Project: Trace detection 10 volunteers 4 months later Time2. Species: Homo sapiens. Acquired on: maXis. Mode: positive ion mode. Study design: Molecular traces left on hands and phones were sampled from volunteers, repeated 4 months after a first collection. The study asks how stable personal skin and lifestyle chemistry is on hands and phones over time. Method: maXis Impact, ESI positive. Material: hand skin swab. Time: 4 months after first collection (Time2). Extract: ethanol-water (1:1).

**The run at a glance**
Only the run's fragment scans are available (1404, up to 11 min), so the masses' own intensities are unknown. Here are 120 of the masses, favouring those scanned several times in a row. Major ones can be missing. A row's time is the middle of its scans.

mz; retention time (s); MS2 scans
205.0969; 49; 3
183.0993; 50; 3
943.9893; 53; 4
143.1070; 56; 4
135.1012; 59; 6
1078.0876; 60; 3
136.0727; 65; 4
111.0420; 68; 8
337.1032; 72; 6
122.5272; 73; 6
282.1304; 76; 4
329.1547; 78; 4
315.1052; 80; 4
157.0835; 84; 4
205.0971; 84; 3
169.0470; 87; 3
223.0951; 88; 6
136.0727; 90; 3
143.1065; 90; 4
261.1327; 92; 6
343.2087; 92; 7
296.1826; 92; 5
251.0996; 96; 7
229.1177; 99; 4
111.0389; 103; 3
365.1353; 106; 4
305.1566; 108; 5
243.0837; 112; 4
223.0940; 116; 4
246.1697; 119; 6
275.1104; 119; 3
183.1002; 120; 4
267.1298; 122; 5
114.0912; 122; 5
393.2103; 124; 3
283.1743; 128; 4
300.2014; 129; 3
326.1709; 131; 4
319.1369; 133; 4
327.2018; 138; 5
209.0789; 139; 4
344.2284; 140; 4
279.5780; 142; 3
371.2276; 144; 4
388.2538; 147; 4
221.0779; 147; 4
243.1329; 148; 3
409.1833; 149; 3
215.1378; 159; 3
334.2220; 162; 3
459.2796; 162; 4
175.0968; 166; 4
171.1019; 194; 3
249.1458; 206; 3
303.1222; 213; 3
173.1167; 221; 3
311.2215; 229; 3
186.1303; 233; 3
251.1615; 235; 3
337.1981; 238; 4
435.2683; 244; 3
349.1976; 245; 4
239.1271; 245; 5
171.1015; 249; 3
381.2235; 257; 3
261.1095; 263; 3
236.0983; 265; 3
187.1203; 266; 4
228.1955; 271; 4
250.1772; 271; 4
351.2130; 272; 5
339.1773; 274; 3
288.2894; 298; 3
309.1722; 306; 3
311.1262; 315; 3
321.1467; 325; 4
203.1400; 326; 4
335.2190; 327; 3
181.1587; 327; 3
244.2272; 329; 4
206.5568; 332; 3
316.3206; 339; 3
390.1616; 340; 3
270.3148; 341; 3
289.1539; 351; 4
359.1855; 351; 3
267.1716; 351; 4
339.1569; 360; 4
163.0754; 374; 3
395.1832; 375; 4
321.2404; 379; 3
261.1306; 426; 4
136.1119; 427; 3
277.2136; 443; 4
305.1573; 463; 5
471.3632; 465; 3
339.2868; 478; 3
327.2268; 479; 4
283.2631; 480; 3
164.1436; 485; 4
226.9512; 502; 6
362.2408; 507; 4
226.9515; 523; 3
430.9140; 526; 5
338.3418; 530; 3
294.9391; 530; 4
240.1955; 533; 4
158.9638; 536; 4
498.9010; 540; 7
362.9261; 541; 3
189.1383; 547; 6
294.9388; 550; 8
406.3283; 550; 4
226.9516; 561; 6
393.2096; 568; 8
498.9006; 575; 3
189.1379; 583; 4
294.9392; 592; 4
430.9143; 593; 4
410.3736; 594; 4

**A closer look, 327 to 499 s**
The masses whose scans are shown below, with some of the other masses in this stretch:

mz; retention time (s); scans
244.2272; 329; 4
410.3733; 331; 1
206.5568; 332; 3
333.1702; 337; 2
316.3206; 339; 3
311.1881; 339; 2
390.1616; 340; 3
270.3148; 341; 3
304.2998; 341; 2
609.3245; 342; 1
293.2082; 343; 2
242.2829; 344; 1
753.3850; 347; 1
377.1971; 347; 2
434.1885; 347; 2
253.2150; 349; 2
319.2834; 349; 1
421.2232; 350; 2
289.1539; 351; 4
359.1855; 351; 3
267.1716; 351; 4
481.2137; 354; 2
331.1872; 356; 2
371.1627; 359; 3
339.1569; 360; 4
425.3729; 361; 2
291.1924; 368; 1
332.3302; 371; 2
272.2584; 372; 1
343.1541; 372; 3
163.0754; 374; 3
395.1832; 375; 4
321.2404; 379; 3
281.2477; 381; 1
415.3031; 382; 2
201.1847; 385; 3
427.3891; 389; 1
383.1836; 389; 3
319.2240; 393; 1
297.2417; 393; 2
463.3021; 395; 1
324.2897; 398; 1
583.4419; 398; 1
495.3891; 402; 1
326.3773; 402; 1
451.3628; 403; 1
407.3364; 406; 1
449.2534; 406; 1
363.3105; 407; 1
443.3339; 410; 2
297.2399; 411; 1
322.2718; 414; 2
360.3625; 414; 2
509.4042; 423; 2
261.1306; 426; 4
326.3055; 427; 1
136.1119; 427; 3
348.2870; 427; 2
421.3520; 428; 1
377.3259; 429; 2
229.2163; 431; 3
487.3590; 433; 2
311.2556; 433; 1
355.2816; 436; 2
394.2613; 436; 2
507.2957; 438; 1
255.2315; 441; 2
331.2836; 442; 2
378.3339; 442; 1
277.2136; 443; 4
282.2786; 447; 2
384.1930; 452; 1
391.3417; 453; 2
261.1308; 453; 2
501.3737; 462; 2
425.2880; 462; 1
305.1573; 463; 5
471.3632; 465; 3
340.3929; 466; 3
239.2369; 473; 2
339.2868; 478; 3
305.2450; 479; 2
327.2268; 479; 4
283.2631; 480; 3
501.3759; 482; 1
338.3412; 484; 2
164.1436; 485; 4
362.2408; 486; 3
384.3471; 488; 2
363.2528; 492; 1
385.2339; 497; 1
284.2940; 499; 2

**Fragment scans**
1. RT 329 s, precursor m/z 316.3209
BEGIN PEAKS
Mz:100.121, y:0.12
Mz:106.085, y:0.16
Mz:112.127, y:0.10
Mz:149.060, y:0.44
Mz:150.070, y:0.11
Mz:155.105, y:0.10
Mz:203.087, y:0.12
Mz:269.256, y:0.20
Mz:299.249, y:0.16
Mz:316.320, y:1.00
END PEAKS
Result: Ion formula probably C19H42NO2+. This scan alone may not settle the call.

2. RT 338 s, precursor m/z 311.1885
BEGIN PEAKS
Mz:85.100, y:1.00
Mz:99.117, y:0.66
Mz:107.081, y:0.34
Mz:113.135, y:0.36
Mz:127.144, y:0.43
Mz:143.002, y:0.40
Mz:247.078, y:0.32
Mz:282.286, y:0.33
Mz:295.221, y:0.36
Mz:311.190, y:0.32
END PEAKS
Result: Tentatively C12-ae1s (tentative), CCCCCCCCCCCCOCCOS(=O)(=O)O or a related isomer (C14H30O5S, [M+H]+). Much of the strong signal is not assigned to this ion.

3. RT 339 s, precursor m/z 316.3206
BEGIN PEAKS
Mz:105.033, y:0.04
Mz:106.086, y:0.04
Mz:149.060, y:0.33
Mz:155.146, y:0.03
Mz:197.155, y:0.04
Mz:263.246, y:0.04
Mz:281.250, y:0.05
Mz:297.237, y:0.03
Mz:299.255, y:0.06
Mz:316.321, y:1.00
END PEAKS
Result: Ion formula probably C19H42NO2+. This scan alone may not settle the call.

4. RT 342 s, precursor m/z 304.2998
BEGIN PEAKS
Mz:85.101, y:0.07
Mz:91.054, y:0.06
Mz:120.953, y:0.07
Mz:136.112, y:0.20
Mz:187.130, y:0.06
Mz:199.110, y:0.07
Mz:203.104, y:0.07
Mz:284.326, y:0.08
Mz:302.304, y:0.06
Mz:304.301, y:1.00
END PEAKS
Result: Ion formula probably C21H38N+.

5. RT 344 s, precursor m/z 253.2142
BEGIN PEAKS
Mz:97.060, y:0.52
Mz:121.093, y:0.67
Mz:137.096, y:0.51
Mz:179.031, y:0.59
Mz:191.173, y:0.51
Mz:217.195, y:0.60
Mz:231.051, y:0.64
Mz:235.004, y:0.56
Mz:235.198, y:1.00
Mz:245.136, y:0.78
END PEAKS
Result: The ion is C16H29O2+. This scan alone may not settle the call. Much of the strong signal is not assigned to this ion.

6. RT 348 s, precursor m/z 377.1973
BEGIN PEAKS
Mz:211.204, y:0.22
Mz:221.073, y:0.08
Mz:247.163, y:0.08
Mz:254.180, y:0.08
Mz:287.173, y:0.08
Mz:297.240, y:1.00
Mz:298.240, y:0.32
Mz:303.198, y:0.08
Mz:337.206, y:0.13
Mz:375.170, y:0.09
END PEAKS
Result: Ion C16H34NaO6S+, likely [M+Na]+ of C16H34O6S; structure open. This scan alone may not settle the call.
Peak formulas, by exact mass:
337.206 C16H33O5S+ (loss of HNaO)
303.198 C16H31O3S+
297.240 C16H34NaO3+ (loss of SO3)
211.204 C14H27O+
Ranked candidates for C16H34O6S [M+Na]+:
2-(2-dodecoxyethoxy)ethyl hydrogen sulfate, CCCCCCCCCCCCOCCOCCOS(=O)(=O)O (33%)
something else (67%)

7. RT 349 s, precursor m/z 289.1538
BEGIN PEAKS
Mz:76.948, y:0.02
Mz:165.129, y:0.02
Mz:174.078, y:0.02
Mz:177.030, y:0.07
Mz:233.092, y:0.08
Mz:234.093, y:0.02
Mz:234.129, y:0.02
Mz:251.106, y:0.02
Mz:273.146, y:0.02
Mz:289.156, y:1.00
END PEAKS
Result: Tentatively Triisobutyl phosphate, CC(C)COP(=O)(OCC(C)C)OCC(C)C or a related isomer (C12H27O4P, [M+Na]+).

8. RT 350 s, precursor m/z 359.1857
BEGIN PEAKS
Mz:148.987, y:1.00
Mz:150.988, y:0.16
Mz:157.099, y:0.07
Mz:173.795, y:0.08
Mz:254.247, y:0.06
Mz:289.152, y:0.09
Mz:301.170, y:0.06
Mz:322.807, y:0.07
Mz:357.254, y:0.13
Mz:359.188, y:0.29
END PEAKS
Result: Ion formula probably C16H32NaO5S+. This ion alone may not settle the call.
Peak formulas, by exact mass:
359.188 C16H32NaO5S+ (precursor)
148.987 C2H6NaO4S+

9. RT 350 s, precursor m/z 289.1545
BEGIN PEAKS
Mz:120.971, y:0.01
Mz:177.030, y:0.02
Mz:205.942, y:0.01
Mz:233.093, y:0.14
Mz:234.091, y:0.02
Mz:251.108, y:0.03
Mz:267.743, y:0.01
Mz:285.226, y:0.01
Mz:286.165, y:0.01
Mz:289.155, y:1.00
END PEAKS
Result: [M+Na]+ of C12H27O4P, probably Triisobutyl phosphate, CC(C)COP(=O)(OCC(C)C)OCC(C)C.
Peak formulas, by exact mass:
289.155 C12H27NaO4P+ (precursor)
233.093 C8H19NaO4P+ (loss of C4H8)
177.030 C4H11NaO4P+ (loss of C8H16)
Ranked candidates for C12H27O4P [M+Na]+:
Triisobutyl phosphate, CC(C)COP(=O)(OCC(C)C)OCC(C)C (83%)
something else (17%)

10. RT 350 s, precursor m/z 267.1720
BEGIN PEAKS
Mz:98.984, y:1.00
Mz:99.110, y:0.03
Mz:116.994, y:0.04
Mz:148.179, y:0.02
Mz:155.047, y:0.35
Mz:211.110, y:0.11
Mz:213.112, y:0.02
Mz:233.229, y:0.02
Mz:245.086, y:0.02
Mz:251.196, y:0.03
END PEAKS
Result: Comes out with scan 9, and the two masses fit one molecule, C12H27O4P, as [M+Na]+ there and [M+H]+ here. From this scan alone: [M+H]+ of C12H27O4P, probably Tributyl phosphate, CCCCOP(=O)(OCCCC)OCCCC.
Peak formulas, by exact mass:
211.110 C8H20O4P+ from *OP(=O)(OCCCC)OCCCC
155.047 C4H12O4P+ (loss of C8H16)
98.984 H4O4P+ (loss of C12H24)
Ranked candidates for C12H27O4P [M+H]+:
Tributyl phosphate, CCCCOP(=O)(OCCCC)OCCCC (89%)
something else (11%)

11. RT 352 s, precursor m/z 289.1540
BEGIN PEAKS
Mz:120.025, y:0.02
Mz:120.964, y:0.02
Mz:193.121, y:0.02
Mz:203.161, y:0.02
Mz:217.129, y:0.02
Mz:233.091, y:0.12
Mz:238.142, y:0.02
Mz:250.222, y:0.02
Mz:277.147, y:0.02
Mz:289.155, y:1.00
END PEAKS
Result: Ion formula probably C12H27NaO4P+. This scan alone may not settle the call.

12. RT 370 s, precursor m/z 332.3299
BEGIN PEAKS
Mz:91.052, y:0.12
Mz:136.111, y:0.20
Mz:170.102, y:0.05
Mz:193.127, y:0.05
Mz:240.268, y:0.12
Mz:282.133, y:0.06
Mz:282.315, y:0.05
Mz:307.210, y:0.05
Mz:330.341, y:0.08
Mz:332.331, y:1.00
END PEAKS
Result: Ion formula probably C23H42N+.

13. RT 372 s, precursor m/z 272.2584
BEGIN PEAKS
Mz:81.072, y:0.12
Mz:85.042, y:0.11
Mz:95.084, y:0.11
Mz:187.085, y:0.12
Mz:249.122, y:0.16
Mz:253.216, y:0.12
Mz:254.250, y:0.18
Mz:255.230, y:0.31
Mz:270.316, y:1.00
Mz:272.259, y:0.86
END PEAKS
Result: Ion formula probably C16H34NO2+.

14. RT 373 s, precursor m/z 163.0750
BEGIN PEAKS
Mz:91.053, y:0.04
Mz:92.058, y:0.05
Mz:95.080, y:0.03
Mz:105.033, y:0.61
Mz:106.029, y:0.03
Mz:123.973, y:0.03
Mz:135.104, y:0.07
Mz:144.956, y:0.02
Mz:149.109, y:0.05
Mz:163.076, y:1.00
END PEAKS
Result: Ion C10H11O2+, likely [M+H]+ of C10H10O2; structure open.
Peak formulas, by exact mass:
163.076 C10H11O2+ (precursor)
105.033 C7H5O+ (loss of C3H6O)
91.053 C7H7+ (loss of C3H4O2)
Ranked candidates for C10H10O2 [M+H]+:
Allyl benzoate, C=CCOC(=O)c1ccccc1 (41%)
cyclopropyl benzoate, O=C(OC1CC1)c1ccccc1 (10%)
Benzoylacetone, CC(=O)CC(=O)c1ccccc1 (8%)
something else (41%)

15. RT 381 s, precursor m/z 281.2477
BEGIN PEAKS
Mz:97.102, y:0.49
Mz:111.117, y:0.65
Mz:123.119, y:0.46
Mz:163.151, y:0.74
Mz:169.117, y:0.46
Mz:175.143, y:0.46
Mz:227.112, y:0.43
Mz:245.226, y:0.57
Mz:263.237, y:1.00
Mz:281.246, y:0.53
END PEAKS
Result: The ion is C18H33O2+. Much of the strong signal is not assigned to this ion.

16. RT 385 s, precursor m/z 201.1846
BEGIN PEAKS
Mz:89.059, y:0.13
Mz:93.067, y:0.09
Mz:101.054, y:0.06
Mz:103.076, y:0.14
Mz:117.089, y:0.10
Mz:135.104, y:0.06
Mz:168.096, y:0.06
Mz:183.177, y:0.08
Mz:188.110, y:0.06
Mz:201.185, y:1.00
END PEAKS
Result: Ion formula probably C12H25O2+.

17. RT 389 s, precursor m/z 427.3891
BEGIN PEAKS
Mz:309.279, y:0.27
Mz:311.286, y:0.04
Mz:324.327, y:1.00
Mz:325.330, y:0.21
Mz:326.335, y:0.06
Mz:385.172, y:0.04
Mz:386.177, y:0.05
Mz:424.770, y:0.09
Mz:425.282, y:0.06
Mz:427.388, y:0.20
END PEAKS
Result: The ion is C25H51N2O3+. This scan alone may not settle the call.
Peak formulas, by exact mass:
427.388 C25H51N2O3+ (precursor)
324.327 C21H42NO+ (loss of C4H9NO2)
309.279 C20H37O2+ (loss of C5H14N2O)
Ranked candidates for C25H50N2O3 [M+H]+:
carboxymethyl-dimethyl-[3-(octadecanoylamino)propyl]azanium, CCCCCCCCCCCCCCCCCC(=O)NCCC[N+](C)(C)CC(=O)[O-] (40%)
CC(C)CCCCCCCCCCCCCCC(=O)NCCC[N+](C)(C)CC(=O)[O-] (4%)
something else (56%)

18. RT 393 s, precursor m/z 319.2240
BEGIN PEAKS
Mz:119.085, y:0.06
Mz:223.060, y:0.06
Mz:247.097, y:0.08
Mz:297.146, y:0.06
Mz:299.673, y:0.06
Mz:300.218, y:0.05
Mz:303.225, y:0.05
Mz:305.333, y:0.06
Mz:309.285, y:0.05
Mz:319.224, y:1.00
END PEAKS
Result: Ion formula probably C18H32NaO3+. This ion alone may not settle the call.

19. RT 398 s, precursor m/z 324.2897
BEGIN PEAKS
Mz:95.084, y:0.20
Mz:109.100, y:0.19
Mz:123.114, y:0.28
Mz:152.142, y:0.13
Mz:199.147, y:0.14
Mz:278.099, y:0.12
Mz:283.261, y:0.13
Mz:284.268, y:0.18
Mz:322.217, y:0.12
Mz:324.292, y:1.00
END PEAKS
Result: Ion formula probably C20H38NO2+.

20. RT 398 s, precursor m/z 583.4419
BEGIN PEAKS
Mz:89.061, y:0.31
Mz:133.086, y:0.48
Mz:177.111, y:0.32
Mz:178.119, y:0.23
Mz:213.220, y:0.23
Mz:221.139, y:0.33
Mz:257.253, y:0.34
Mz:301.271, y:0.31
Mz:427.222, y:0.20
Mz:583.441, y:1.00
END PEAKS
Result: Tentatively Polidocanol, CCCCCCCCCCCCOCCOCCOCCOCCOCCOCCOCCOCCOCCO or a related isomer (C30H62O10, [M+H]+).
Peak formulas, by exact mass:
583.441 C30H63O10+ (precursor)
301.271 C18H37O3+
221.139 C10H21O5+
213.220 C14H29O+
177.111 C8H17O4+
133.086 C6H13O3+
89.061 C4H9O2+

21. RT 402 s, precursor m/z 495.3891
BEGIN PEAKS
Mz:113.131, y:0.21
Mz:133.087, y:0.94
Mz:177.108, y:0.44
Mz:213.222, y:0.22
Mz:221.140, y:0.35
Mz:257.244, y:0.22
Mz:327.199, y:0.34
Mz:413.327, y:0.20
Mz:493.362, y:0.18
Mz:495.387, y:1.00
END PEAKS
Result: Ion C26H55O8+, likely [M+H]+ of C26H54O8; structure open.
Peak formulas, by exact mass:
495.387 C26H55O8+ (precursor)
413.327 C24H45O5+
327.199 C14H31O8+ (loss of C12H24)
257.244 C16H33O2+
221.140 C10H21O5+
213.222 C14H29O+
133.087 C6H13O3+
113.131 C8H17+
Ranked candidates for C26H54O8 [M+H]+:
Dodecylheptaglycol, CCCCCCCCCCCCOCCOCCOCCOCCOCCOCCOCCO (38%)
CCCCCCCCCCCCC(O)COCCOCCOCCOCCOCCOCCO (6%)
CCCCCCCC(CCCC)OCCOCCOCCOCCOCCOCCOCCO (6%)
CCCCCCOCCOCCOCCOCCOCCOCCOCCOCCCCCC (3%)
something else (47%)

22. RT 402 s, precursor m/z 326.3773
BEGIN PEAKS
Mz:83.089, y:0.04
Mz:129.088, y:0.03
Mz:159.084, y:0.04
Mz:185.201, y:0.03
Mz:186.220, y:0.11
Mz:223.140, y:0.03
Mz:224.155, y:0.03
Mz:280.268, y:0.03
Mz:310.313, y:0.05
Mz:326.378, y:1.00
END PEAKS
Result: Ion formula probably C22H48N+. This scan alone may not settle the call.

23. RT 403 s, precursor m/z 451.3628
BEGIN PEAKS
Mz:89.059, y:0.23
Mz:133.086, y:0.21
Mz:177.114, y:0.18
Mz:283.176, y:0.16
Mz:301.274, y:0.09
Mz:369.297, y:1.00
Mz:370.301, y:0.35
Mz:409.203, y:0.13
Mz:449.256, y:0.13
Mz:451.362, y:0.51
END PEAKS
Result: Ion C24H51O7+, likely [M+H]+ of C24H50O7; structure open.
Peak formulas, by exact mass:
451.362 C24H51O7+ (precursor)
369.297 C22H41O4+
301.274 C18H37O3+ (loss of C6H14O4)
283.176 C12H27O7+ (loss of C12H24)
Ranked candidates for C24H50O7 [M+H]+:
Hexaethylene glycol monododecyl ether, CCCCCCCCCCCCOCCOCCOCCOCCOCCOCCO (46%)
something else (54%)

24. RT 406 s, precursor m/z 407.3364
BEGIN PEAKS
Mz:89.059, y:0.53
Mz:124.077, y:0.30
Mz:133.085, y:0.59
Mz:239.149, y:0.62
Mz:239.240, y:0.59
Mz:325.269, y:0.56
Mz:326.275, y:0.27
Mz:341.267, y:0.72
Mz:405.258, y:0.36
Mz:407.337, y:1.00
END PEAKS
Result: Tentatively Laureth-5, CCCCCCCCCCCCOCCOCCOCCOCCOCCO or a related isomer (C22H46O6, [M+H]+). Much of the strong signal is not assigned to this ion.

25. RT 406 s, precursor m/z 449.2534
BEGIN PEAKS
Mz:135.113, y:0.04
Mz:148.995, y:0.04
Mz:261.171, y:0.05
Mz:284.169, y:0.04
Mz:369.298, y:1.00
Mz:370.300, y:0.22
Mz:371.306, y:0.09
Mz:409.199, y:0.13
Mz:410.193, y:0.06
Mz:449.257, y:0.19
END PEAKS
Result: Ion formula probably C20H42NaO7S+.
Peak formulas, by exact mass:
449.257 C20H42NaO7S+ (precursor)
369.298 C20H42NaO4+ (loss of SO3)
261.171 C13H25O5+
Ranked candidates for C20H42O7S [M+Na]+:
2-[2-(2-tetradecoxyethoxy)ethoxy]ethyl hydrogen sulfate, CCCCCCCCCCCCCCOCCOCCOCCOS(=O)(=O)O (38%)
something else (62%)

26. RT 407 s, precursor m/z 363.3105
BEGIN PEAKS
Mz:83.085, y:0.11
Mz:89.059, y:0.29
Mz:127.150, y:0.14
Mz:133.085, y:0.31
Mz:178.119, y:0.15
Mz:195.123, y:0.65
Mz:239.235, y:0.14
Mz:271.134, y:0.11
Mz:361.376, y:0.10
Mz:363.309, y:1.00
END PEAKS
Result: Tentatively 3,6,9,12-Tetraoxatetracosan-1-ol, CCCCCCCCCCCCOCCOCCOCCOCCO or a related isomer (C20H42O5, [M+H]+).
Peak formulas, by exact mass:
363.309 C20H43O5+ (precursor)
195.123 C8H19O5+ (loss of C12H24)
127.150 C9H19+
83.085 C6H11+
Ranked candidates for C20H42O5 [M+H]+:
3,6,9,12-Tetraoxatetracosan-1-ol, CCCCCCCCCCCCOCCOCCOCCOCCO (40%)
2-[2-[2-[2-(6-methylundecoxy)ethoxy]ethoxy]ethoxy]ethanol, CCCCCC(C)CCCCCOCCOCCOCCOCCO (5%)
2-[2-[2-[2-(3-methylundecoxy)ethoxy]ethoxy]ethoxy]ethanol, CCCCCCCCC(C)CCOCCOCCOCCOCCO (4%)
2-[2-[2-[2-(4-methylundecoxy)ethoxy]ethoxy]ethoxy]ethanol, CCCCCCCC(C)CCCOCCOCCOCCOCCO (4%)
2-[2-[2-[2-(2-methylundecoxy)ethoxy]ethoxy]ethoxy]ethanol, CCCCCCCCCC(C)COCCOCCOCCOCCO (4%)
something else (43%)

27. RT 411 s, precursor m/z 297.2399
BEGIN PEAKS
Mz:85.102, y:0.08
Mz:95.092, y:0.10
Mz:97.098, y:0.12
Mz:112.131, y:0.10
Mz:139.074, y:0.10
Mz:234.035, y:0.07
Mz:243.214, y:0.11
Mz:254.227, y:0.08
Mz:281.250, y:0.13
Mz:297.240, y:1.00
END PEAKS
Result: Ion formula probably C18H33O3+. This scan alone may not settle the call.

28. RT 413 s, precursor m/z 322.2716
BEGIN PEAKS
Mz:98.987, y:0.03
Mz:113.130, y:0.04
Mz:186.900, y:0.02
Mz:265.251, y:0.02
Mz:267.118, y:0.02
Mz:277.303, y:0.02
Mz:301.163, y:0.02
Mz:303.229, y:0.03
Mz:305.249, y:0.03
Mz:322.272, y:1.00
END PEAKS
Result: Ion formula probably C18H37NNaO2+. This ion alone may not settle the call.

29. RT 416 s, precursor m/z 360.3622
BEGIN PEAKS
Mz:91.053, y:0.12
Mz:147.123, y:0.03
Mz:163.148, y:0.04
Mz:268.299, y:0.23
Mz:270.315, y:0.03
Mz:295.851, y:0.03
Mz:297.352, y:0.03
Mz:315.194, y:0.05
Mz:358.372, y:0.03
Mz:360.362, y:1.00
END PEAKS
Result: Tentatively Cetalkonium, CCCCCCCCCCCCCCCC[N+](C)(C)Cc1ccccc1 or a related isomer (C25H46N, [M]+).

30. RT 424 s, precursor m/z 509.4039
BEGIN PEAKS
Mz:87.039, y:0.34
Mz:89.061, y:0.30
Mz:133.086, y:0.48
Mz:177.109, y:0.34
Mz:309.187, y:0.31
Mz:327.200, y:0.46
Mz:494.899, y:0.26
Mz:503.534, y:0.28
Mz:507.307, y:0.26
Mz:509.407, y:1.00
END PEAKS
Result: Ion formula probably C27H57O8+. This scan alone may not settle the call. Much of the strong signal is not assigned to this ion.

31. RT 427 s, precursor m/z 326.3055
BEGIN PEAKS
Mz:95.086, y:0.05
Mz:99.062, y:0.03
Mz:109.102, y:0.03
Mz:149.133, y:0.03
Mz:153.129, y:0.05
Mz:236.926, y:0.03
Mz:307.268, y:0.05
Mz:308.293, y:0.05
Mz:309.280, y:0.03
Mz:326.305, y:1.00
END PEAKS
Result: The ion is C20H40NO2+.

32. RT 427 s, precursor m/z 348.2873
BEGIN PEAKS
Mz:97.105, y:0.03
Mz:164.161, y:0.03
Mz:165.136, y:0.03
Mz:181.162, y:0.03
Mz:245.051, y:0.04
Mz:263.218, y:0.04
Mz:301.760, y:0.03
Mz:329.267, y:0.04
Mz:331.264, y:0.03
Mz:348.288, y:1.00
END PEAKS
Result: Ion formula probably C22H38NO2+. This scan alone may not settle the call.

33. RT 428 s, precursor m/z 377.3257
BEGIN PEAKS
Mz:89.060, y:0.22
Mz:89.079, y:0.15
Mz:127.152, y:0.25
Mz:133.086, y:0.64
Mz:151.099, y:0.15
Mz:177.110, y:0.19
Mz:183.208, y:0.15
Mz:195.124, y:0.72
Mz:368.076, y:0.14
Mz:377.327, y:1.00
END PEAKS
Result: Ion formula probably C21H45O5+.

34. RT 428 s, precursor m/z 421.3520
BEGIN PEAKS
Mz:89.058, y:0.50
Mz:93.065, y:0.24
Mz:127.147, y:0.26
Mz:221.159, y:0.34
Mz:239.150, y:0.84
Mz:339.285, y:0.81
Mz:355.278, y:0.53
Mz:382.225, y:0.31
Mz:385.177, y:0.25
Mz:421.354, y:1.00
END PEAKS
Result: Ion formula probably C23H49O6+. This scan alone may not settle the call.

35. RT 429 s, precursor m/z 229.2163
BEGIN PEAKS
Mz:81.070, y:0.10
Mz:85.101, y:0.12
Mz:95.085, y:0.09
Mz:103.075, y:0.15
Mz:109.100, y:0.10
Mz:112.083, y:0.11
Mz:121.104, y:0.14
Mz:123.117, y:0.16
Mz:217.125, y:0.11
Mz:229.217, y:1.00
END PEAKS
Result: Ion formula probably C14H29O2+.

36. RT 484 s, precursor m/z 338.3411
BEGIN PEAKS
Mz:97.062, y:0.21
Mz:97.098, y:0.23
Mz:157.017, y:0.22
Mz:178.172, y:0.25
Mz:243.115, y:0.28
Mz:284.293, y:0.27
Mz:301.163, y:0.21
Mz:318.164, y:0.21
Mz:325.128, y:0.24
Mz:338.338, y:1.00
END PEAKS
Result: Ion formula probably C22H44NO+. Possibly formed in the source. Much of the strong signal is not assigned to this ion.

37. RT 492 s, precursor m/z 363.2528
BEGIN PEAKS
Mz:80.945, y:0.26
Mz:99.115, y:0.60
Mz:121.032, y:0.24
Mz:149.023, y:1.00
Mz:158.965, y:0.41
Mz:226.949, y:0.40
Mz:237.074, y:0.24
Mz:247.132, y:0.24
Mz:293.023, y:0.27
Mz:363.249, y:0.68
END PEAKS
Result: Ion formula probably C22H35O4+.

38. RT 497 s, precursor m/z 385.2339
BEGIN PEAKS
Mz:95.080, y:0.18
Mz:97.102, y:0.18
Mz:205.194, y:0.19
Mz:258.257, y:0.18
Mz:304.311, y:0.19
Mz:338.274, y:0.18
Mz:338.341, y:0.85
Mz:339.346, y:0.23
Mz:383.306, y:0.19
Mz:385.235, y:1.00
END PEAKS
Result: Ion formula probably C22H34NaO4+. This ion alone may not settle the call. Much of the strong signal is not assigned to this ion.

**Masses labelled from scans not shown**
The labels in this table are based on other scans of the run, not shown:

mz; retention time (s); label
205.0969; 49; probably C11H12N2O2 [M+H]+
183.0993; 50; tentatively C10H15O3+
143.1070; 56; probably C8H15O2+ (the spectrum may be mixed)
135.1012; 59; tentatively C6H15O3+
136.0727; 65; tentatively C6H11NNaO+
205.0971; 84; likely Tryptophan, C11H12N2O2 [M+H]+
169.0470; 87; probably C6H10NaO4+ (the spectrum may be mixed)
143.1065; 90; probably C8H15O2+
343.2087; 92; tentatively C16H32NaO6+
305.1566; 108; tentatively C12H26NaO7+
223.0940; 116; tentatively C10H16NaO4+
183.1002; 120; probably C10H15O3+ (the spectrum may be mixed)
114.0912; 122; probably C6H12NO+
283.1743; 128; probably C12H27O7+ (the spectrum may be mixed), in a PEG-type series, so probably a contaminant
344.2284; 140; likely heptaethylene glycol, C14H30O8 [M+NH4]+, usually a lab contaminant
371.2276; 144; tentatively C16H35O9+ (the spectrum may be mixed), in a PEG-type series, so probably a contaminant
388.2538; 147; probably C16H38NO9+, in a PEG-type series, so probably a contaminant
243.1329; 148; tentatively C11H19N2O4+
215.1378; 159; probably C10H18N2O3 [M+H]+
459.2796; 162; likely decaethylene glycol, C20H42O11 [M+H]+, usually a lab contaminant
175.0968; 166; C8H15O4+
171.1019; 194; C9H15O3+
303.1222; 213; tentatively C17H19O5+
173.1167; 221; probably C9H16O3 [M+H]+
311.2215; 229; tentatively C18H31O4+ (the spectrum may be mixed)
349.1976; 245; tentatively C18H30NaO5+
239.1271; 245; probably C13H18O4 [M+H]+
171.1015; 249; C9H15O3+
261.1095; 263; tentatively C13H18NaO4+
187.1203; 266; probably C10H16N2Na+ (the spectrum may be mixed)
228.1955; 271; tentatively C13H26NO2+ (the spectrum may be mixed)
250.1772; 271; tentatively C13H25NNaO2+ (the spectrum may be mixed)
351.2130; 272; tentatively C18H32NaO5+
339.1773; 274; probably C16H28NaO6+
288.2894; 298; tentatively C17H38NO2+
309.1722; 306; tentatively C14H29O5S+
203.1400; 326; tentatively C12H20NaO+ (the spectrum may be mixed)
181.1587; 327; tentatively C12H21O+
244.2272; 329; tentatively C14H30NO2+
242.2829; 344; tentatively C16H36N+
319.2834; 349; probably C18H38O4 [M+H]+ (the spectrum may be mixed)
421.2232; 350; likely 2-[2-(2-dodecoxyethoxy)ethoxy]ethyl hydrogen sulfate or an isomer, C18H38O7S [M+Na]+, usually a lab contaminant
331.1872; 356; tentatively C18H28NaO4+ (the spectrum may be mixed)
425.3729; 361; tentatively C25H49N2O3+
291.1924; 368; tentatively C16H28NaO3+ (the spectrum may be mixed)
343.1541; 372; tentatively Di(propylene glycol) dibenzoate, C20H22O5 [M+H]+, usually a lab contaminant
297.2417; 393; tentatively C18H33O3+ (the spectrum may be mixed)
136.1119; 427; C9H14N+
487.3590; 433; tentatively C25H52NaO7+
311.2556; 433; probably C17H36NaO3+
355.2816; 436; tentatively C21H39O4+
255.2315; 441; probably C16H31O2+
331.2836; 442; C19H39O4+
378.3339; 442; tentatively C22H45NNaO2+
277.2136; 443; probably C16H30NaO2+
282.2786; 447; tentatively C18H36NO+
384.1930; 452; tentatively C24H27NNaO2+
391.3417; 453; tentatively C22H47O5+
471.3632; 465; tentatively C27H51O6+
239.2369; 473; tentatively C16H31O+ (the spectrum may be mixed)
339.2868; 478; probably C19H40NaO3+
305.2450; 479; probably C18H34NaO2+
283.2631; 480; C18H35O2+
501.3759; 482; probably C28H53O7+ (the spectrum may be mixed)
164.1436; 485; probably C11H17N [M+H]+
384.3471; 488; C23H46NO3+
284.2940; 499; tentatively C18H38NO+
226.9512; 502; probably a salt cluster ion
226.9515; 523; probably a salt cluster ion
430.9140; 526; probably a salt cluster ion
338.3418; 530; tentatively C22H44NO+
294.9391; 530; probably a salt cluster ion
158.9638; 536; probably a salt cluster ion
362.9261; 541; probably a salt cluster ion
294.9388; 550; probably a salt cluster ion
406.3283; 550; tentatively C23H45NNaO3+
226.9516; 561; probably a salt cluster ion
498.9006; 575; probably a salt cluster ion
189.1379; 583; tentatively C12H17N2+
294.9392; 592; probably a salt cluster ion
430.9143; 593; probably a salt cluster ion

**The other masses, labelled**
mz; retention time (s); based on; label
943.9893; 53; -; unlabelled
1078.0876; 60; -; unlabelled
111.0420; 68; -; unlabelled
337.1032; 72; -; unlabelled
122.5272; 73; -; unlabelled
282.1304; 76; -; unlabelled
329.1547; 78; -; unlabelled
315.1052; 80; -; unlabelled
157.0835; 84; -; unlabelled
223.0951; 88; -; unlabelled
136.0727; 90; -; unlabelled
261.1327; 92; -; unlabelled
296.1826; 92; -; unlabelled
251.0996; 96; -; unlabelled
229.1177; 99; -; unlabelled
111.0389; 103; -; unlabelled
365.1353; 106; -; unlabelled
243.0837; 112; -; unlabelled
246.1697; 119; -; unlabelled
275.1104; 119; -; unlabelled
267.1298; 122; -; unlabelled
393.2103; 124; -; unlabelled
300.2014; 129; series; likely a PEG-type polymer or detergent, one of a series with steps of C2H4O
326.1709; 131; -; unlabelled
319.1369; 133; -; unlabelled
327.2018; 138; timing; probably [M+H]+ of the molecule that gives 344.2284 (likely heptaethylene glycol), usually a lab contaminant
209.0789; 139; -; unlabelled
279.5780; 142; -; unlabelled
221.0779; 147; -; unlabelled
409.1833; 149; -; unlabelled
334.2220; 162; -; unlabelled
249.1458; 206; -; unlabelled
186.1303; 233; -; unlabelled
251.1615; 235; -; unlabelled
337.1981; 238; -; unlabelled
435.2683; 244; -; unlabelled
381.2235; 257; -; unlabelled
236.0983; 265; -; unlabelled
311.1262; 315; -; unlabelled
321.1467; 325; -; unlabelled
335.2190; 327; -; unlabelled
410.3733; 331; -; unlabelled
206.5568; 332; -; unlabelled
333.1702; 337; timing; probably [M+Na]+ of the molecule that gives 311.1881 (tentatively C12-ae1s (tentative) or an isomer), usually a lab contaminant
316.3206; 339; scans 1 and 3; tentatively C19H42NO2+
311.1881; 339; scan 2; tentatively C12-ae1s (tentative) or an isomer, C14H30O5S [M+H]+ (the spectrum may be mixed), usually a lab contaminant
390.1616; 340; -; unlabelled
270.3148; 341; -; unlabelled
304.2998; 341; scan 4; tentatively C21H38N+
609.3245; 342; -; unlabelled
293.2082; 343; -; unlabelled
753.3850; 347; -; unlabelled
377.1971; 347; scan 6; probably C16H34O6S [M+Na]+
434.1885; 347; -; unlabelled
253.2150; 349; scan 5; probably C16H29O2+ (the spectrum may be mixed)
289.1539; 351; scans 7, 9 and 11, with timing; likely Triisobutyl phosphate, C12H27O4P [M+Na]+, usually a lab contaminant, though it may just be [M+Na]+ of the molecule that gives 267.1716 (likely Tributyl phosphate), usually a lab contaminant
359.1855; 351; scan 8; tentatively C16H32NaO5S+
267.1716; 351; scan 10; likely Tributyl phosphate, C12H27O4P [M+H]+, usually a lab contaminant
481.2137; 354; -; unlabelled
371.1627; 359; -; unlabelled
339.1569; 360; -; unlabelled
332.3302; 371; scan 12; tentatively C23H42N+
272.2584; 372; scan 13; tentatively C16H34NO2+
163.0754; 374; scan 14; probably C10H10O2 [M+H]+
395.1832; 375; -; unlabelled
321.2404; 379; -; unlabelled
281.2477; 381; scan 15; probably C18H33O2+ (the spectrum may be mixed)
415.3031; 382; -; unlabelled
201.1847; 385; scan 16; tentatively C12H25O2+
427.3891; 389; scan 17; probably C25H51N2O3+
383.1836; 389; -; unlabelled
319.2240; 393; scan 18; tentatively C18H32NaO3+
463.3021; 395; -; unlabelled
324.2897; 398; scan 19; tentatively C20H38NO2+
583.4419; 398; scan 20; tentatively Polidocanol or an isomer, C30H62O10 [M+H]+, usually a lab contaminant
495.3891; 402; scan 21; probably C26H54O8 [M+H]+, in a PEG-type series, so probably a contaminant
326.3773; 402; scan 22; tentatively C22H48N+
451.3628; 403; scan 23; probably C24H50O7 [M+H]+, in a PEG-type series, so probably a contaminant
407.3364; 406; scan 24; tentatively Laureth-5 or an isomer, C22H46O6 [M+H]+ (the spectrum may be mixed), usually a lab contaminant
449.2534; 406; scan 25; tentatively C20H42NaO7S+
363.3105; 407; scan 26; tentatively 3,6,9,12-Tetraoxatetracosan-1-ol or an isomer, C20H42O5 [M+H]+, usually a lab contaminant
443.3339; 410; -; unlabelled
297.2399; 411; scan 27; tentatively C18H33O3+
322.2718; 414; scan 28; tentatively C18H37NNaO2+
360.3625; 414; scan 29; tentatively Cetalkonium or an isomer, C25H46N [M]+, usually a lab contaminant
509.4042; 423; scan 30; tentatively C27H57O8+ (the spectrum may be mixed)
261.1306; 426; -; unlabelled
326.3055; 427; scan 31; probably C20H40NO2+
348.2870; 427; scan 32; tentatively C22H38NO2+
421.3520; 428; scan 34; tentatively C23H49O6+
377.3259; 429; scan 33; tentatively C21H45O5+
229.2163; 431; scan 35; tentatively C14H29O2+
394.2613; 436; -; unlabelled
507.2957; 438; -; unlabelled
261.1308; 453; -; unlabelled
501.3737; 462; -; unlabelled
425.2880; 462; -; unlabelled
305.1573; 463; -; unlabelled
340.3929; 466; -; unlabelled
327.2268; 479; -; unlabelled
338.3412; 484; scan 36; tentatively C22H44NO+ (the spectrum may be mixed)
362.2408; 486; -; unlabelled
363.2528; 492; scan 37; tentatively C22H35O4+
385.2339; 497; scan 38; tentatively C22H34NaO4+ (the spectrum may be mixed)
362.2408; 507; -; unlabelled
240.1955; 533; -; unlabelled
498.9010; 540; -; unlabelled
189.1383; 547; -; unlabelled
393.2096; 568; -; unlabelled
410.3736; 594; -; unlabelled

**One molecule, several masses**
- At 140 s, 2 masses probably come from one molecule, likely heptaethylene glycol (C14H30O8), usually a lab contaminant: 344.2284 [M+NH4]+ and 327.2018 [M+H]+.
- At 339 s, 2 masses probably come from one molecule, tentatively C12-ae1s (tentative) or an isomer (C14H30O5S), usually a lab contaminant: 311.1881 [M+H]+ and 333.1702 [M+Na]+.